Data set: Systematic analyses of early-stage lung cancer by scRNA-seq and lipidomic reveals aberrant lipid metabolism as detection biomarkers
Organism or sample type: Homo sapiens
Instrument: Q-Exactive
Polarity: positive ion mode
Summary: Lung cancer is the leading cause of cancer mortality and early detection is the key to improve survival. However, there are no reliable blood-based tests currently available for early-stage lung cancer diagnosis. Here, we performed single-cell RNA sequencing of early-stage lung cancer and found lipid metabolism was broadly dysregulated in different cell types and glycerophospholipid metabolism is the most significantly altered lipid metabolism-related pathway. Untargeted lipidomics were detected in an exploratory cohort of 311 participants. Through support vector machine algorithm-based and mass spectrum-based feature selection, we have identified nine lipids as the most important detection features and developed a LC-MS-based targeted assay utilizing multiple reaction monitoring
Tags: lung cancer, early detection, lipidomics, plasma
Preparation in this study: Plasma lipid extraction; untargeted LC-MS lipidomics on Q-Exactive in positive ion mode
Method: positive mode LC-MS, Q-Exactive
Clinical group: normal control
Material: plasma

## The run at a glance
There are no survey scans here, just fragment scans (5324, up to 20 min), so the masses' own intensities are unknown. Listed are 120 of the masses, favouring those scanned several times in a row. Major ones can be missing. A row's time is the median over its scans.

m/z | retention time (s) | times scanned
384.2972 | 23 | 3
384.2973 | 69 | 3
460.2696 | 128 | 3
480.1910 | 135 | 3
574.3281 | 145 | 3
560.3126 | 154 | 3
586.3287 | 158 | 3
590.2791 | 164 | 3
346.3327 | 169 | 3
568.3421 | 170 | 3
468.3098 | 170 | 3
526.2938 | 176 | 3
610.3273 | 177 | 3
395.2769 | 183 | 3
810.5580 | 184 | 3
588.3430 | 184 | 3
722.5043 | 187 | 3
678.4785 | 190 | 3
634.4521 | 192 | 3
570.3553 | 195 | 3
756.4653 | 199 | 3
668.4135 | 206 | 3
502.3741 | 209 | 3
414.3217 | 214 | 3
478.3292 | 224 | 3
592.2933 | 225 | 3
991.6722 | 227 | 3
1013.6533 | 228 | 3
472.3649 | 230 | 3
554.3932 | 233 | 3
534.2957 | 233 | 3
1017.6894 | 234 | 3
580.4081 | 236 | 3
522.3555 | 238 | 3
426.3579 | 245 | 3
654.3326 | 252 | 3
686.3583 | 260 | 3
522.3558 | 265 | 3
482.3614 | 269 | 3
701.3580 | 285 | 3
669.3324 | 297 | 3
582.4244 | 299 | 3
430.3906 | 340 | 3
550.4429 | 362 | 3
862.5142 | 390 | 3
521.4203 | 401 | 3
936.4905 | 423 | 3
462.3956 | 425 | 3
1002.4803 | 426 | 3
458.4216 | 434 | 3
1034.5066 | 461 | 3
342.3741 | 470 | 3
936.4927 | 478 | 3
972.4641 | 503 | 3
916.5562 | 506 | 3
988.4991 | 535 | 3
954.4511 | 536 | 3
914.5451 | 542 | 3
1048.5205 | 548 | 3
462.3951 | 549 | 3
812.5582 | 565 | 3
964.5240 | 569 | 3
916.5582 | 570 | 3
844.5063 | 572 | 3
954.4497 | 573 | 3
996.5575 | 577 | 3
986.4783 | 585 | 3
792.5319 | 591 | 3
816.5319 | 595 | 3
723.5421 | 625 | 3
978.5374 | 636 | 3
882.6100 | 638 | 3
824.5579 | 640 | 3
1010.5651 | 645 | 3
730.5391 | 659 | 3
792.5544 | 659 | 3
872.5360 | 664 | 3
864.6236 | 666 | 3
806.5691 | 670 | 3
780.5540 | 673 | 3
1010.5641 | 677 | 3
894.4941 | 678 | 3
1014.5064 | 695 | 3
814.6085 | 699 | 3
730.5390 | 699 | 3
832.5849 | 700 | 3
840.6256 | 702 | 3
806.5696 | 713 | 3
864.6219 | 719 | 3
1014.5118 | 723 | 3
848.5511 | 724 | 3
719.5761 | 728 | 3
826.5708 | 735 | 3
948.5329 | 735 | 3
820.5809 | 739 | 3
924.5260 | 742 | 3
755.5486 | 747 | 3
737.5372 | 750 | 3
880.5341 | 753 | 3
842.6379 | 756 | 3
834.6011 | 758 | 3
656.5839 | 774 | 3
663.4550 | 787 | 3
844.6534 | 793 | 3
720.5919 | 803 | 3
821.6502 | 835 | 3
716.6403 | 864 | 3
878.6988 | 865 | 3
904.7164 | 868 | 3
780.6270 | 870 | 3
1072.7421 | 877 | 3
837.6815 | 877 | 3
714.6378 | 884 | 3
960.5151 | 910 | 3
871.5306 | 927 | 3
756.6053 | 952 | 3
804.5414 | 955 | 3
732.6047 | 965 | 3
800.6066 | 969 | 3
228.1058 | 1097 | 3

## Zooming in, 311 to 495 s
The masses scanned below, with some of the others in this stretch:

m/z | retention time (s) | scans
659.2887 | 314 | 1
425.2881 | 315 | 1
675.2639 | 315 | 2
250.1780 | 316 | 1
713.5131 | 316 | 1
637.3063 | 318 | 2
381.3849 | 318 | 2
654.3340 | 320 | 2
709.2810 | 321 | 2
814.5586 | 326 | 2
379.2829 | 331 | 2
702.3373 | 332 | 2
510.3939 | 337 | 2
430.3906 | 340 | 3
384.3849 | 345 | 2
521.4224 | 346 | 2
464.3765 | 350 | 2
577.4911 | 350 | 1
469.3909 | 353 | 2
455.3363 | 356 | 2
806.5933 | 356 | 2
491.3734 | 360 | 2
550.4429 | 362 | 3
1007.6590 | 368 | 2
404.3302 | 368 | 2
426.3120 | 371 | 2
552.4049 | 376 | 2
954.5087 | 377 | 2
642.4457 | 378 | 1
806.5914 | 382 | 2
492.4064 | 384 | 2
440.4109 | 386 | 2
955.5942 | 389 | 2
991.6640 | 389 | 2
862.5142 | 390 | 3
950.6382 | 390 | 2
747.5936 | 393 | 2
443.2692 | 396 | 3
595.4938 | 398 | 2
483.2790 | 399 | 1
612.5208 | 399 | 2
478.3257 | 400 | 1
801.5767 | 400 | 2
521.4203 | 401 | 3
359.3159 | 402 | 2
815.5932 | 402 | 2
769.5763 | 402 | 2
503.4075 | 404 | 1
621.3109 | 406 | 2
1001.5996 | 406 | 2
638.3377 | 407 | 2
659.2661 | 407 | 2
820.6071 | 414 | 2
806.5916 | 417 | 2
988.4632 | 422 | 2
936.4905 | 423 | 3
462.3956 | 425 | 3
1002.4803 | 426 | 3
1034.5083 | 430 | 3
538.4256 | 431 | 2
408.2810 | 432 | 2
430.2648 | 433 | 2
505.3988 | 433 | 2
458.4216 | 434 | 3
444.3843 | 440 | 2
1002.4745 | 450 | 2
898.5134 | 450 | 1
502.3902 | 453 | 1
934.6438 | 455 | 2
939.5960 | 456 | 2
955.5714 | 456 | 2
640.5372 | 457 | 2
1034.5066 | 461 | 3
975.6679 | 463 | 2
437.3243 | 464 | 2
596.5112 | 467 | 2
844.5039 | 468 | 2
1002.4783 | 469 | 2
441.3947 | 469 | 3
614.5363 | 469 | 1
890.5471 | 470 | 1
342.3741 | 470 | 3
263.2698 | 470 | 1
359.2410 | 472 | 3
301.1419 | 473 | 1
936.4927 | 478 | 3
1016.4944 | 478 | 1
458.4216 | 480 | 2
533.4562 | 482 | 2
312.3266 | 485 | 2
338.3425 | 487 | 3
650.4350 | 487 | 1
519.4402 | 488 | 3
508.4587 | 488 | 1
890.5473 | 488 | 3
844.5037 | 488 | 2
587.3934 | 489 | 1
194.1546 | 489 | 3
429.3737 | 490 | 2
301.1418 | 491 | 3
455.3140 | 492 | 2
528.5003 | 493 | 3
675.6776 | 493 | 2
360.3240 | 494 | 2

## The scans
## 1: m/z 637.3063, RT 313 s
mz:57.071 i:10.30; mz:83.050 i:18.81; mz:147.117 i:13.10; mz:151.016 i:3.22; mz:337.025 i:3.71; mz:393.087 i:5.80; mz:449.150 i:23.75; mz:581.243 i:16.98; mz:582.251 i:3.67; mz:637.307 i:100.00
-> Ion formula probably C33H51O8P2+.
Peak formulas, by exact mass: m/z 637.307 precursor; m/z 582.251 C29H44O8P2+•; m/z 581.243 C29H43O8P2+ loss of C4H8; m/z 449.150 C19H31O8P2+ loss of C14H20; m/z 393.087 C15H23O8P2+; m/z 151.016 C4H8O4P+; m/z 147.117 C11H15+; m/z 83.050 C5H7O+; m/z 57.071 C4H9+

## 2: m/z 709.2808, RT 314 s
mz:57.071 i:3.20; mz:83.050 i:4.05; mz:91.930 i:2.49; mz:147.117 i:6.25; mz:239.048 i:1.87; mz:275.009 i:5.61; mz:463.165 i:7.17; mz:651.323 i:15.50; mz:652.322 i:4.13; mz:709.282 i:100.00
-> Low-mass fragments fit 57.071 C4H9+.

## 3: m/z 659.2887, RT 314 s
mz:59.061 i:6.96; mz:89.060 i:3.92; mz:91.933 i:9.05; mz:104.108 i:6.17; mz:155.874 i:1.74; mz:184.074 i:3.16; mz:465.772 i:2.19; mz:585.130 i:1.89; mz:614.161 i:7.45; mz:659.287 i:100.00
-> Low-mass fragments fit 104.108 C5H14NO+, 89.060 C4H9O2+, 59.061 C2H7N2+. Commonly read as 104.108 (choline), 89.060 (polyethylene glycol unit), though other structures fit.

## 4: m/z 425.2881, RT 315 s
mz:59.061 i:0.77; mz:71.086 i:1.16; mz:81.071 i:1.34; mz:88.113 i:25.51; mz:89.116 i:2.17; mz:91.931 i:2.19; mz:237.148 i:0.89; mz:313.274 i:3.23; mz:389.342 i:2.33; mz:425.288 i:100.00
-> Low-mass fragments fit 88.113 C5H14N+, 81.071 C6H9+.

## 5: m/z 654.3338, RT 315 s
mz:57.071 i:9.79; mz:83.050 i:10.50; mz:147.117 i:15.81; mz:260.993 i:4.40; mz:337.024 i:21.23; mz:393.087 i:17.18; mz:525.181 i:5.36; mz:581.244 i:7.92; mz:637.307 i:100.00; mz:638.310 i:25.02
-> [M+NH4]+ of C33H50O8P2; best candidate, uncertain: CC(C)(C)c1ccc(OP2(=O)OCC3(CO2)COP(=O)(Oc2ccc(C(C)(C)C)cc2C(C)(C)C)OC3)c(C(C)(C)C)c1.
Possible structures for C33H50O8P2 [M+NH4]+ (probability): CC(C)(C)c1ccc(OP2(=O)OCC3(CO2)COP(=O)(Oc2ccc(C(C)(C)C)cc2C(C)(C)C)OC3)c(C(C)(C)C)c1, p=0.63; something else, p=0.37
Peak formulas, by exact mass: m/z 637.307 C33H51O8P2+ loss of NH3; m/z 581.244 C29H43O8P2+ loss of C4H11N; m/z 525.181 C25H35O8P2+ loss of C8H19N; m/z 393.087 C15H23O8P2+; m/z 260.993 C5H11O8P2+; m/z 147.117 C11H15+; m/z 83.050 C5H7O+; m/z 57.071 C4H9+

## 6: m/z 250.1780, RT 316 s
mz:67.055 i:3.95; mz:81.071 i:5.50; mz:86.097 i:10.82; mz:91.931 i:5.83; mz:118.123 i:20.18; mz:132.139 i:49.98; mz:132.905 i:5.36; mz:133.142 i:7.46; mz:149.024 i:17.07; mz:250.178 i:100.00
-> Ion formula probably C13H25NNaO2+. This ion alone may not settle the call.
Peak formulas, by exact mass: m/z 250.178 precursor; m/z 132.139 C7H18NO+ loss of C6H7NaO; m/z 118.123 C6H16NO+ loss of C7H9NaO; m/z 86.097 C5H12N+ loss of C8H13NaO2; m/z 81.071 C6H9+ loss of C7H16NNaO2; m/z 67.055 C5H7+ loss of C8H18NNaO2

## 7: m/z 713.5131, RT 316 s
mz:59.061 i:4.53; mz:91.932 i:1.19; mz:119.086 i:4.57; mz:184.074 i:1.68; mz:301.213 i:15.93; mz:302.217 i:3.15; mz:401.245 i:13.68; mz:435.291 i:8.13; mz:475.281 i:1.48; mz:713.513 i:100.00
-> Low-mass fragments fit 119.086 C9H11+, 59.061 C2H7N2+.

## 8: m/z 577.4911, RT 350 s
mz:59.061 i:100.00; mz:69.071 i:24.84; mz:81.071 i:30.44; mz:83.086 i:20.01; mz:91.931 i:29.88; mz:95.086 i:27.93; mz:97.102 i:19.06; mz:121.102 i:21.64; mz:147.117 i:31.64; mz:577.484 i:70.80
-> Low-mass fragments fit 121.102 C9H13+, 97.102 C7H13+, 95.086 C7H11+, 83.086 C6H11+, 81.071 C6H9+, 69.071 C5H9+, 59.061 C2H7N2+.

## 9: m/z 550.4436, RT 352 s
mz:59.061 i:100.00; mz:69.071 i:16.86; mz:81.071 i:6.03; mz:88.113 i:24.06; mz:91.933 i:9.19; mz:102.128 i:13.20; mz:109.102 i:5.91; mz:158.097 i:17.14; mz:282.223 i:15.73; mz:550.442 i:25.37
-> Low-mass fragments fit 158.097 C11H12N+, 109.102 C8H13+, 102.128 C6H16N+, 88.113 C5H14N+, 81.071 C6H9+, 69.071 C5H9+, 59.061 C2H7N2+.

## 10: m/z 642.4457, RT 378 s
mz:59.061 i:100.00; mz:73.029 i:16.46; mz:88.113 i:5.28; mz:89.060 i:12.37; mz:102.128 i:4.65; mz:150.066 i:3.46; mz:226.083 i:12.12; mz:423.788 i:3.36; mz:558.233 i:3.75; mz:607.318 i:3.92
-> Low-mass fragments fit 89.060 C4H9O2+, 88.113 C5H14N+, 73.029 C3H5O2+, 59.061 C2H7N2+.

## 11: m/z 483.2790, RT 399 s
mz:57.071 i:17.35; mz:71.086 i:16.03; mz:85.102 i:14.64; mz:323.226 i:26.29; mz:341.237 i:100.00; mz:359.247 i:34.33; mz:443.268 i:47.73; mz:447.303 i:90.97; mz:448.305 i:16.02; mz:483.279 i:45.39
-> Precursor loses HCl to 447.303. Low-mass fragments fit 85.102 C6H13+, 71.086 C5H11+, 57.071 C4H9+.

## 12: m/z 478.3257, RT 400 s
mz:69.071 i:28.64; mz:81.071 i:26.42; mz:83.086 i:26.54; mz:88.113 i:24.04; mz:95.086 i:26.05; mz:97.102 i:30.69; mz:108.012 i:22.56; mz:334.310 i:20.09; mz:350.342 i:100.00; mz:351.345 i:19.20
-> Low-mass fragments fit 97.102 C7H13+, 95.086 C7H11+, 88.113 C5H14N+, 83.086 C6H11+, 81.071 C6H9+, 69.071 C5H9+.

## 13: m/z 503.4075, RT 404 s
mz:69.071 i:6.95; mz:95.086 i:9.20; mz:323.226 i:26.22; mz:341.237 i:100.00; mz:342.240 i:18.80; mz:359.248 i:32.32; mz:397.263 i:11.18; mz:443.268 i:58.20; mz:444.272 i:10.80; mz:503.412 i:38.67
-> Low-mass fragments fit 95.086 C7H11+, 69.071 C5H9+.

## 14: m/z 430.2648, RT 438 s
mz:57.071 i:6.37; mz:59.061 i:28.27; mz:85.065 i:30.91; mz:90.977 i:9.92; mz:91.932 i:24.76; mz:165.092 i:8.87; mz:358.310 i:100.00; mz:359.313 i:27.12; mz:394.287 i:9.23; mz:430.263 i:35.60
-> Low-mass fragments fit 59.061 C2H7N2+, 57.071 C4H9+.

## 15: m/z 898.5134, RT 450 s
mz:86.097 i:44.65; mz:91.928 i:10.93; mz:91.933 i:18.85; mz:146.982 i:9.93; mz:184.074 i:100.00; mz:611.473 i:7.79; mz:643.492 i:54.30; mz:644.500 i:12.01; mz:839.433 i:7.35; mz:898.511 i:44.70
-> Low-mass fragments fit 86.097 C5H12N+.

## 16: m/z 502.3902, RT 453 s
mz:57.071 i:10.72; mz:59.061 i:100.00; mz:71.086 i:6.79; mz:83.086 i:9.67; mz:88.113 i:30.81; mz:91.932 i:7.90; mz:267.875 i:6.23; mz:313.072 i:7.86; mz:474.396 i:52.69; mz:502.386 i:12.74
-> Precursor loses CO to 474.396. Low-mass fragments fit 88.113 C5H14N+, 83.086 C6H11+, 71.086 C5H11+, 59.061 C2H7N2+, 57.071 C4H9+.

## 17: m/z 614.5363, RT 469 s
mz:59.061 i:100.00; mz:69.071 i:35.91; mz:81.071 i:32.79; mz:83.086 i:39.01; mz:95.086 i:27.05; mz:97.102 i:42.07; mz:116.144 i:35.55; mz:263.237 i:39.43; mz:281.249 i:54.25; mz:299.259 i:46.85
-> Ion formula probably C36H72NO6+.
Peak formulas, by exact mass: m/z 299.259 C18H35O3+; m/z 281.249 C18H33O2+; m/z 263.237 C18H31O+; m/z 97.102 C7H13+; m/z 95.086 C7H11+; m/z 83.086 C6H11+; m/z 81.071 C6H9+; m/z 69.071 C5H9+

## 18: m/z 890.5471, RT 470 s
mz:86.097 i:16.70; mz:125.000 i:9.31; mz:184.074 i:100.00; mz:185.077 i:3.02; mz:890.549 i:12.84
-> Ion formula probably C47H82NNaO11P+. This ion alone may not settle the call.
Peak formulas, by exact mass: m/z 890.549 precursor; m/z 86.097 C5H12N+

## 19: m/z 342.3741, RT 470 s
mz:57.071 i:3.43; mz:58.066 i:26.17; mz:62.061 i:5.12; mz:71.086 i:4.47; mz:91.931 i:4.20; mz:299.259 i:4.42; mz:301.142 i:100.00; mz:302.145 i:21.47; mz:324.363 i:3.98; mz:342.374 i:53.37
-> Low-mass fragments fit 62.061 C2H8NO+, 58.066 C3H8N+.

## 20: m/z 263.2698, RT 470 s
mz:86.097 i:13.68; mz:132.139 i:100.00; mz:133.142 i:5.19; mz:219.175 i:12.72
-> Ion formula probably C14H35N2O2+.
Peak formulas, by exact mass: m/z 132.139 C7H18NO+ loss of C7H17NO; m/z 86.097 C5H12N+

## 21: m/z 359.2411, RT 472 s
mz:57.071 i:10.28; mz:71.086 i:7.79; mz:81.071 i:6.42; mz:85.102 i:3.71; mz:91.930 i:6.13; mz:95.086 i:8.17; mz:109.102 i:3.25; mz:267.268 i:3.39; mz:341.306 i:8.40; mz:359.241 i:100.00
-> Likely formula C17H36O6 ([M+Na]+, ion C17H36NaO6+). Class: Organooxygen compounds. This ion alone may not settle the call.
Peak formulas, by exact mass: m/z 359.241 precursor; m/z 109.102 C8H13+; m/z 95.086 C7H11+; m/z 85.102 C6H13+; m/z 81.071 C6H9+; m/z 71.086 C5H11+; m/z 57.071 C4H9+

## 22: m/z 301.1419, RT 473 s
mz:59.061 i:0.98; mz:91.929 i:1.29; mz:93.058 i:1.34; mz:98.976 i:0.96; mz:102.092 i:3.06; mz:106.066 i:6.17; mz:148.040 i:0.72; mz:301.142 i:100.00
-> Low-mass fragments fit 106.066 C7H8N+, 59.061 C2H7N2+.

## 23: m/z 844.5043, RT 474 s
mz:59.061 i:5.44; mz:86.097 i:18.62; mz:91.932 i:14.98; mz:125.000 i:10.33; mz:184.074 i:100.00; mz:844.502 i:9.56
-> Low-mass fragments fit 86.097 C5H12N+, 59.061 C2H7N2+.

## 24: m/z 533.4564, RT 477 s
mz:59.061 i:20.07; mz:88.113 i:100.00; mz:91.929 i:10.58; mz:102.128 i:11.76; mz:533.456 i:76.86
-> Composition C32H62NaO4+; not identified further. This ion alone may not settle the call. Some main peaks are unassigned, so the spectrum may be mixed.

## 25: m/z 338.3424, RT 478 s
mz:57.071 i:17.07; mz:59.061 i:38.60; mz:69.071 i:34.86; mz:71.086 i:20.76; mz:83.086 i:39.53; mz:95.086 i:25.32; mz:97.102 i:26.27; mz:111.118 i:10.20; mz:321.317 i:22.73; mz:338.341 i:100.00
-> Likely formula C22H43NO ([M+H]+, ion C22H44NO+).
Peak formulas, by exact mass: m/z 338.341 precursor; m/z 321.317 C22H41O+ loss of NH3; m/z 111.118 C8H15+; m/z 97.102 C7H13+; m/z 95.086 C7H11+; m/z 83.086 C6H11+; m/z 71.086 C5H11+; m/z 69.071 C5H9+; m/z 57.071 C4H9+

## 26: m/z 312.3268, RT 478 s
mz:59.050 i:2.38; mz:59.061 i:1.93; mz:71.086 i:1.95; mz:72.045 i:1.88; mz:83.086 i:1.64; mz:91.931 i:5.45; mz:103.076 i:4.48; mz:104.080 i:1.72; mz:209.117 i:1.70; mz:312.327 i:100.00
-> Ion formula probably C20H42NO+. A better scan would help confirm this.

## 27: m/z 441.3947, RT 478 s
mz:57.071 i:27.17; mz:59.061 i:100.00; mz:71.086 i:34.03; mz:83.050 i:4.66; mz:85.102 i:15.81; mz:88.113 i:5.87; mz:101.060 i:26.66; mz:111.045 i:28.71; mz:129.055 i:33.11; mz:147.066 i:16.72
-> Likely formula C27H52O4 ([M+H]+, ion C27H53O4+).
Possible structures for C27H52O4 [M+H]+ (probability): CCCCCCCCCCCCCOC(=O)CCCCC(=O)OCCCCCCCC (in silico), p=0.14; something else, p=0.86
Peak formulas, by exact mass: m/z 147.066 C6H11O4+; m/z 129.055 C6H9O3+; m/z 111.045 C6H7O2+; m/z 101.060 C5H9O2+; m/z 85.102 C6H13+; m/z 83.050 C5H7O+; m/z 71.086 C5H11+; m/z 57.071 C4H9+

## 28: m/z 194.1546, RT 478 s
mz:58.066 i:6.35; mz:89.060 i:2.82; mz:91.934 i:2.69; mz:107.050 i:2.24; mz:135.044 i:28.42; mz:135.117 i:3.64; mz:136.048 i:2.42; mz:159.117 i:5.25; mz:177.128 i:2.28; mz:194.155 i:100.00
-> Likely formula C12H19NO ([M+H]+, ion C12H20NO+).

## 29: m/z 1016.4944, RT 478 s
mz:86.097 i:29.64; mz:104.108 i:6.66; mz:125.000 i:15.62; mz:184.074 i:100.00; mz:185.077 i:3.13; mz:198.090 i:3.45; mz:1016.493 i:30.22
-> Low-mass fragments fit 104.108 C5H14NO+, 86.097 C5H12N+.

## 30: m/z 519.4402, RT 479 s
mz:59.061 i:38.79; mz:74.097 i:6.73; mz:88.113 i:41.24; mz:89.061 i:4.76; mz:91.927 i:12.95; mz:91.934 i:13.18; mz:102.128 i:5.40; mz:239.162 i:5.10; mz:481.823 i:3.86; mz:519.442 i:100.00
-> Composition C31H60NaO4+; not identified further. This ion alone may not settle the call. Some main peaks are unassigned, so the spectrum may be mixed.

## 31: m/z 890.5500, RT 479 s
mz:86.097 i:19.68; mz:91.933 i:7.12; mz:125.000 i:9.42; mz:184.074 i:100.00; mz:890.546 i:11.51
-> Ion formula probably C47H82NNaO11P+. This ion alone may not settle the call.
Peak formulas, by exact mass: m/z 86.097 C5H12N+

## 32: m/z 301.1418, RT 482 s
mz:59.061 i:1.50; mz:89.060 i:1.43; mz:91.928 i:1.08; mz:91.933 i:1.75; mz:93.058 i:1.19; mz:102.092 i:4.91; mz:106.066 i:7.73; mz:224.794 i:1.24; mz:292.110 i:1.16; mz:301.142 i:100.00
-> Low-mass fragments fit 106.066 C7H8N+, 89.060 C4H9O2+, 59.061 C2H7N2+. Commonly read as 89.060 (polyethylene glycol unit), though other structures fit.

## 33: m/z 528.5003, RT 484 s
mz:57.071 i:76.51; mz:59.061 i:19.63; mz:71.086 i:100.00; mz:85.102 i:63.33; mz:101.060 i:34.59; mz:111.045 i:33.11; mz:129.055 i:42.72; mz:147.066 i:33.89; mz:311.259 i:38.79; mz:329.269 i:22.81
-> Likely formula C32H62O4 ([M+NH4]+, ion C32H66NO4+). Class: Fatty Acyls.
Possible structures for C32H62O4 [M+NH4]+ (probability): bis(11-methyldodecyl) hexanedioate, CC(C)CCCCCCCCCCOC(=O)CCCCC(=O)OCCCCCCCCCCC(C)C, p=0.16; ditridecyl hexanedioate, CCCCCCCCCCCCCOC(=O)CCCCC(=O)OCCCCCCCCCCCCC, p=0.12; something else, p=0.72
Peak formulas, by exact mass: m/z 329.269 C19H37O4+ loss of C13H29N; m/z 147.066 C6H11O4+; m/z 129.055 C6H9O3+; m/z 111.045 C6H7O2+; m/z 101.060 C5H9O2+; m/z 85.102 C6H13+; m/z 71.086 C5H11+; m/z 57.071 C4H9+

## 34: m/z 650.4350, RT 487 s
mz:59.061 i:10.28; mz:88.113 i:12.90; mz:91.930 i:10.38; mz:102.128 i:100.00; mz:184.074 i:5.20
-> Low-mass fragments fit 102.128 C6H16N+, 88.113 C5H14N+, 59.061 C2H7N2+.

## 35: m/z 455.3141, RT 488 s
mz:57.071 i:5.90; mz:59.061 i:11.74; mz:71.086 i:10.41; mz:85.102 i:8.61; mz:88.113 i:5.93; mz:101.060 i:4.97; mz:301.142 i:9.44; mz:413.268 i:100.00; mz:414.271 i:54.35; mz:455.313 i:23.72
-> Ion formula probably C27H44NaO4+.
Possible structures for C27H44O4 [M+Na]+ (probability): 1-O-hexadecyl 2-O-propan-2-yl benzene-1,2-dicarboxylate, CCCCCCCCCCCCCCCCOC(=O)c1ccccc1C(=O)OC(C)C, p=0.29; something else, p=0.71
Peak formulas, by exact mass: m/z 455.313 precursor; m/z 413.268 C24H38NaO4+ loss of C3H6; m/z 301.142 C16H22NaO4+ loss of C11H22; m/z 101.060 C5H9O2+; m/z 85.102 C6H13+; m/z 71.086 C5H11+; m/z 57.071 C4H9+

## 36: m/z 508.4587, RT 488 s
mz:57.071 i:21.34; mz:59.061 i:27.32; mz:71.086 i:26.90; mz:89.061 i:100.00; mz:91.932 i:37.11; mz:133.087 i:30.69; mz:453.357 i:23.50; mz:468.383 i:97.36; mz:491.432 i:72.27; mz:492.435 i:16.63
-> Likely formula C28H58O6 ([M+NH4]+, ion C28H62NO6+).
Possible structures for C28H58O6 [M+NH4]+ (probability): 2-[2-[2-[2-(2-octadecoxyethoxy)ethoxy]ethoxy]ethoxy]ethanol, CCCCCCCCCCCCCCCCCCOCCOCCOCCOCCOCCO, p=0.49; something else, p=0.51
Peak formulas, by exact mass: m/z 491.432 C28H59O6+ loss of NH3; m/z 71.086 C5H11+; m/z 57.071 C4H9+

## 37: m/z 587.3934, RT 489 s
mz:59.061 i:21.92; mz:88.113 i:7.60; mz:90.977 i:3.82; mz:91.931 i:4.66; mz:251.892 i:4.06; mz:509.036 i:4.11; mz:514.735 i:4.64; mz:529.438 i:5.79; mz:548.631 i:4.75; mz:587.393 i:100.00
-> Ion formula probably C33H56NaO7+. This ion alone may not settle the call.

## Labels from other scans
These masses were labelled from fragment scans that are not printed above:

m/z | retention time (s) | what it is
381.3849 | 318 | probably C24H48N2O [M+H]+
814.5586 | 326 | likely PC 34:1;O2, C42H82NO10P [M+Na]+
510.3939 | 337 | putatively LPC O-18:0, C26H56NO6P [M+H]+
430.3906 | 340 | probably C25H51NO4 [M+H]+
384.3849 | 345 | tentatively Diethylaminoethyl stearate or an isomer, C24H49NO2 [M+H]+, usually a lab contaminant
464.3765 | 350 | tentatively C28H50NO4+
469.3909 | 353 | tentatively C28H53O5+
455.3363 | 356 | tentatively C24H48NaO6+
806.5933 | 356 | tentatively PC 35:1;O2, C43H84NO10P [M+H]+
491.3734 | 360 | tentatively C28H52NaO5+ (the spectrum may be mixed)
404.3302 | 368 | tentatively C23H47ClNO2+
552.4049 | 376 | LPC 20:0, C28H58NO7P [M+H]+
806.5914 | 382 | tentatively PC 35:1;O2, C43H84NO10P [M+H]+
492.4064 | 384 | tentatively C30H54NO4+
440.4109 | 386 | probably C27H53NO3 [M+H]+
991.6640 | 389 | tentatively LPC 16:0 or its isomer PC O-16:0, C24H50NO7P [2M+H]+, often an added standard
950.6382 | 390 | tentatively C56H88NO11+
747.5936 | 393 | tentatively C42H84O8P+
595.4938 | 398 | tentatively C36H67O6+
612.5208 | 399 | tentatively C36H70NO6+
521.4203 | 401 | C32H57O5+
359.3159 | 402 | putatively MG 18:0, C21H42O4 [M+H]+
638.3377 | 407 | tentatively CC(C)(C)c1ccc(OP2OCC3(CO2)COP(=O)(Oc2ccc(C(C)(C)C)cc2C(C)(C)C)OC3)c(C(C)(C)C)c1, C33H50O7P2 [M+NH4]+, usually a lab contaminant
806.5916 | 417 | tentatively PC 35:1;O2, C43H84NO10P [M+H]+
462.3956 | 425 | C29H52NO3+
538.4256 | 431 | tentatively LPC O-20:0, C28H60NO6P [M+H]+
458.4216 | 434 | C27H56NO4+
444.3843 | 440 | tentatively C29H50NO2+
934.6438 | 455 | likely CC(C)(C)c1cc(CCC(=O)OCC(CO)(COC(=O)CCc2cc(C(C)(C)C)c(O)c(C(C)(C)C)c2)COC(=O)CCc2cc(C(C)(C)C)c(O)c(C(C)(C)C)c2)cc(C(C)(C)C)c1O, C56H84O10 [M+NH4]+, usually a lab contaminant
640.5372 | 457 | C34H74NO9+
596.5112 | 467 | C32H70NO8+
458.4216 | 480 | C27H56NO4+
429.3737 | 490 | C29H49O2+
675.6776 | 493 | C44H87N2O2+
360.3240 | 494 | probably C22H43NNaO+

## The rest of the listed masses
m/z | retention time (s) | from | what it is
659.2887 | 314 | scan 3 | unknown
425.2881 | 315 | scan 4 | unknown
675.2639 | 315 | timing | probably [M+K]+ of the molecule that gives 654.3340 (C33H50O8P2), usually a lab contaminant
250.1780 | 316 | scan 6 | tentatively C13H25NNaO2+
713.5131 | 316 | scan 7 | unknown
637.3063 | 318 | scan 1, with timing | probably [M+H]+ of the molecule that gives 654.3340 (C33H50O8P2), usually a lab contaminant
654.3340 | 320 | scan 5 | tentatively CC(C)(C)c1ccc(OP2(=O)OCC3(CO2)COP(=O)(Oc2ccc(C(C)(C)C)cc2C(C)(C)C)OC3)c(C(C)(C)C)c1, C33H50O8P2 [M+NH4]+, usually a lab contaminant
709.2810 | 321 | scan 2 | unknown
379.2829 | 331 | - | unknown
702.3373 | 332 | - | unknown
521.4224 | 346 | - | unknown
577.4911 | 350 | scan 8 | unknown
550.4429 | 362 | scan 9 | unknown
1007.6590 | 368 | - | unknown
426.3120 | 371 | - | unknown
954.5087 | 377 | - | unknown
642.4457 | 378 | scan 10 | unknown
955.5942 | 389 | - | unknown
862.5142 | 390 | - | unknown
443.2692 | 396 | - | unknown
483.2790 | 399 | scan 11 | unknown
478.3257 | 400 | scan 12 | unknown
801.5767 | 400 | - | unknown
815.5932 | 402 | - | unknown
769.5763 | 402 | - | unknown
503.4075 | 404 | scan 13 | unknown
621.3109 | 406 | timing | probably [M+H]+ of the molecule that gives 638.3377 (C33H50O7P2), usually a lab contaminant
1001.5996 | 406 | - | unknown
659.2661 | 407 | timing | probably [M+K]+ of the molecule that gives 638.3377 (C33H50O7P2), usually a lab contaminant
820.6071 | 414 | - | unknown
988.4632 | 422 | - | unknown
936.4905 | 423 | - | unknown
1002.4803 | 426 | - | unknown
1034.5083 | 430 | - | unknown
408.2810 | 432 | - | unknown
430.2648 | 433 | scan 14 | unknown
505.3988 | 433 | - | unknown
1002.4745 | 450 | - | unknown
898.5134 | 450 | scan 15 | unknown
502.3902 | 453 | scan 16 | unknown
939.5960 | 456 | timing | probably [M+Na]+ of the molecule that gives 934.6438 (C56H84O10), usually a lab contaminant
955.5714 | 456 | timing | probably [M+K]+ of the molecule that gives 934.6438 (C56H84O10), usually a lab contaminant
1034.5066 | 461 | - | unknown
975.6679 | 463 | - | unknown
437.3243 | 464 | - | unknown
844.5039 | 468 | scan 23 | unknown
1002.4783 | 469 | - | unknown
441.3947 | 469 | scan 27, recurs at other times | probably C27H52O4 [M+H]+ (perhaps background, or a peak's tail)
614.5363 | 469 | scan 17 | tentatively C36H72NO6+
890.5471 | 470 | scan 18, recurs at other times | tentatively C47H82NNaO11P+ (perhaps background, or a peak's tail)
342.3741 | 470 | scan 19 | unknown
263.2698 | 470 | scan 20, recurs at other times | tentatively C14H35N2O2+ (perhaps background, or a peak's tail)
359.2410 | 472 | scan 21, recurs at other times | probably C17H36O6 [M+Na]+ (perhaps background, or a peak's tail)
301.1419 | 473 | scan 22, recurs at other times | unknown (perhaps background, or a peak's tail)
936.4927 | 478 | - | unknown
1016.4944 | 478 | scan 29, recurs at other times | unknown (perhaps background, or a peak's tail)
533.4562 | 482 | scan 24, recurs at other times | probably C32H62NaO4+ (the spectrum may be mixed) (perhaps background, or a peak's tail)
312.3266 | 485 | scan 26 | tentatively C20H42NO+
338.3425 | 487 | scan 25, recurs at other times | probably C22H43NO [M+H]+ (perhaps background, or a peak's tail)
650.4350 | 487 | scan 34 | unknown
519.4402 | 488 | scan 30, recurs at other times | probably C31H60NaO4+ (the spectrum may be mixed) (perhaps background, or a peak's tail)
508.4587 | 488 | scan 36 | probably C28H58O6 [M+NH4]+
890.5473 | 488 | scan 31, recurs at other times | tentatively C47H82NNaO11P+ (perhaps background, or a peak's tail)
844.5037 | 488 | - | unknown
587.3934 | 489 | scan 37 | tentatively C33H56NaO7+
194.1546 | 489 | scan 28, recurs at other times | probably C12H19NO [M+H]+ (perhaps background, or a peak's tail)
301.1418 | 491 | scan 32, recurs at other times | unknown (perhaps background, or a peak's tail)
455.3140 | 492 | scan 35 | tentatively C27H44NaO4+
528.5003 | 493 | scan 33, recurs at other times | probably C32H62O4 [M+NH4]+ (perhaps background, or a peak's tail)

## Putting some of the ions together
- At 320 s, 3 masses probably come from one molecule, tentatively CC(C)(C)c1ccc(OP2(=O)OCC3(CO2)COP(=O)(Oc2ccc(C(C)(C)C)cc2C(C)(C)C)OC3)c(C(C)(C)C)c1 (C33H50O8P2), usually a lab contaminant: 654.3340 [M+NH4]+, 637.3063 [M+H]+ and 675.2639 [M+K]+.
- At 407 s, 3 masses probably come from one molecule, tentatively CC(C)(C)c1ccc(OP2OCC3(CO2)COP(=O)(Oc2ccc(C(C)(C)C)cc2C(C)(C)C)OC3)c(C(C)(C)C)c1 (C33H50O7P2), usually a lab contaminant: 638.3377 [M+NH4]+, 621.3109 [M+H]+ and 659.2661 [M+K]+.
- At 455 s, 3 masses probably come from one molecule, likely CC(C)(C)c1cc(CCC(=O)OCC(CO)(COC(=O)CCc2cc(C(C)(C)C)c(O)c(C(C)(C)C)c2)COC(=O)CCc2cc(C(C)(C)C)c(O)c(C(C)(C)C)c2)cc(C(C)(C)C)c1O (C56H84O10), usually a lab contaminant: 934.6438 [M+NH4]+, 939.5960 [M+Na]+ and 955.5714 [M+K]+.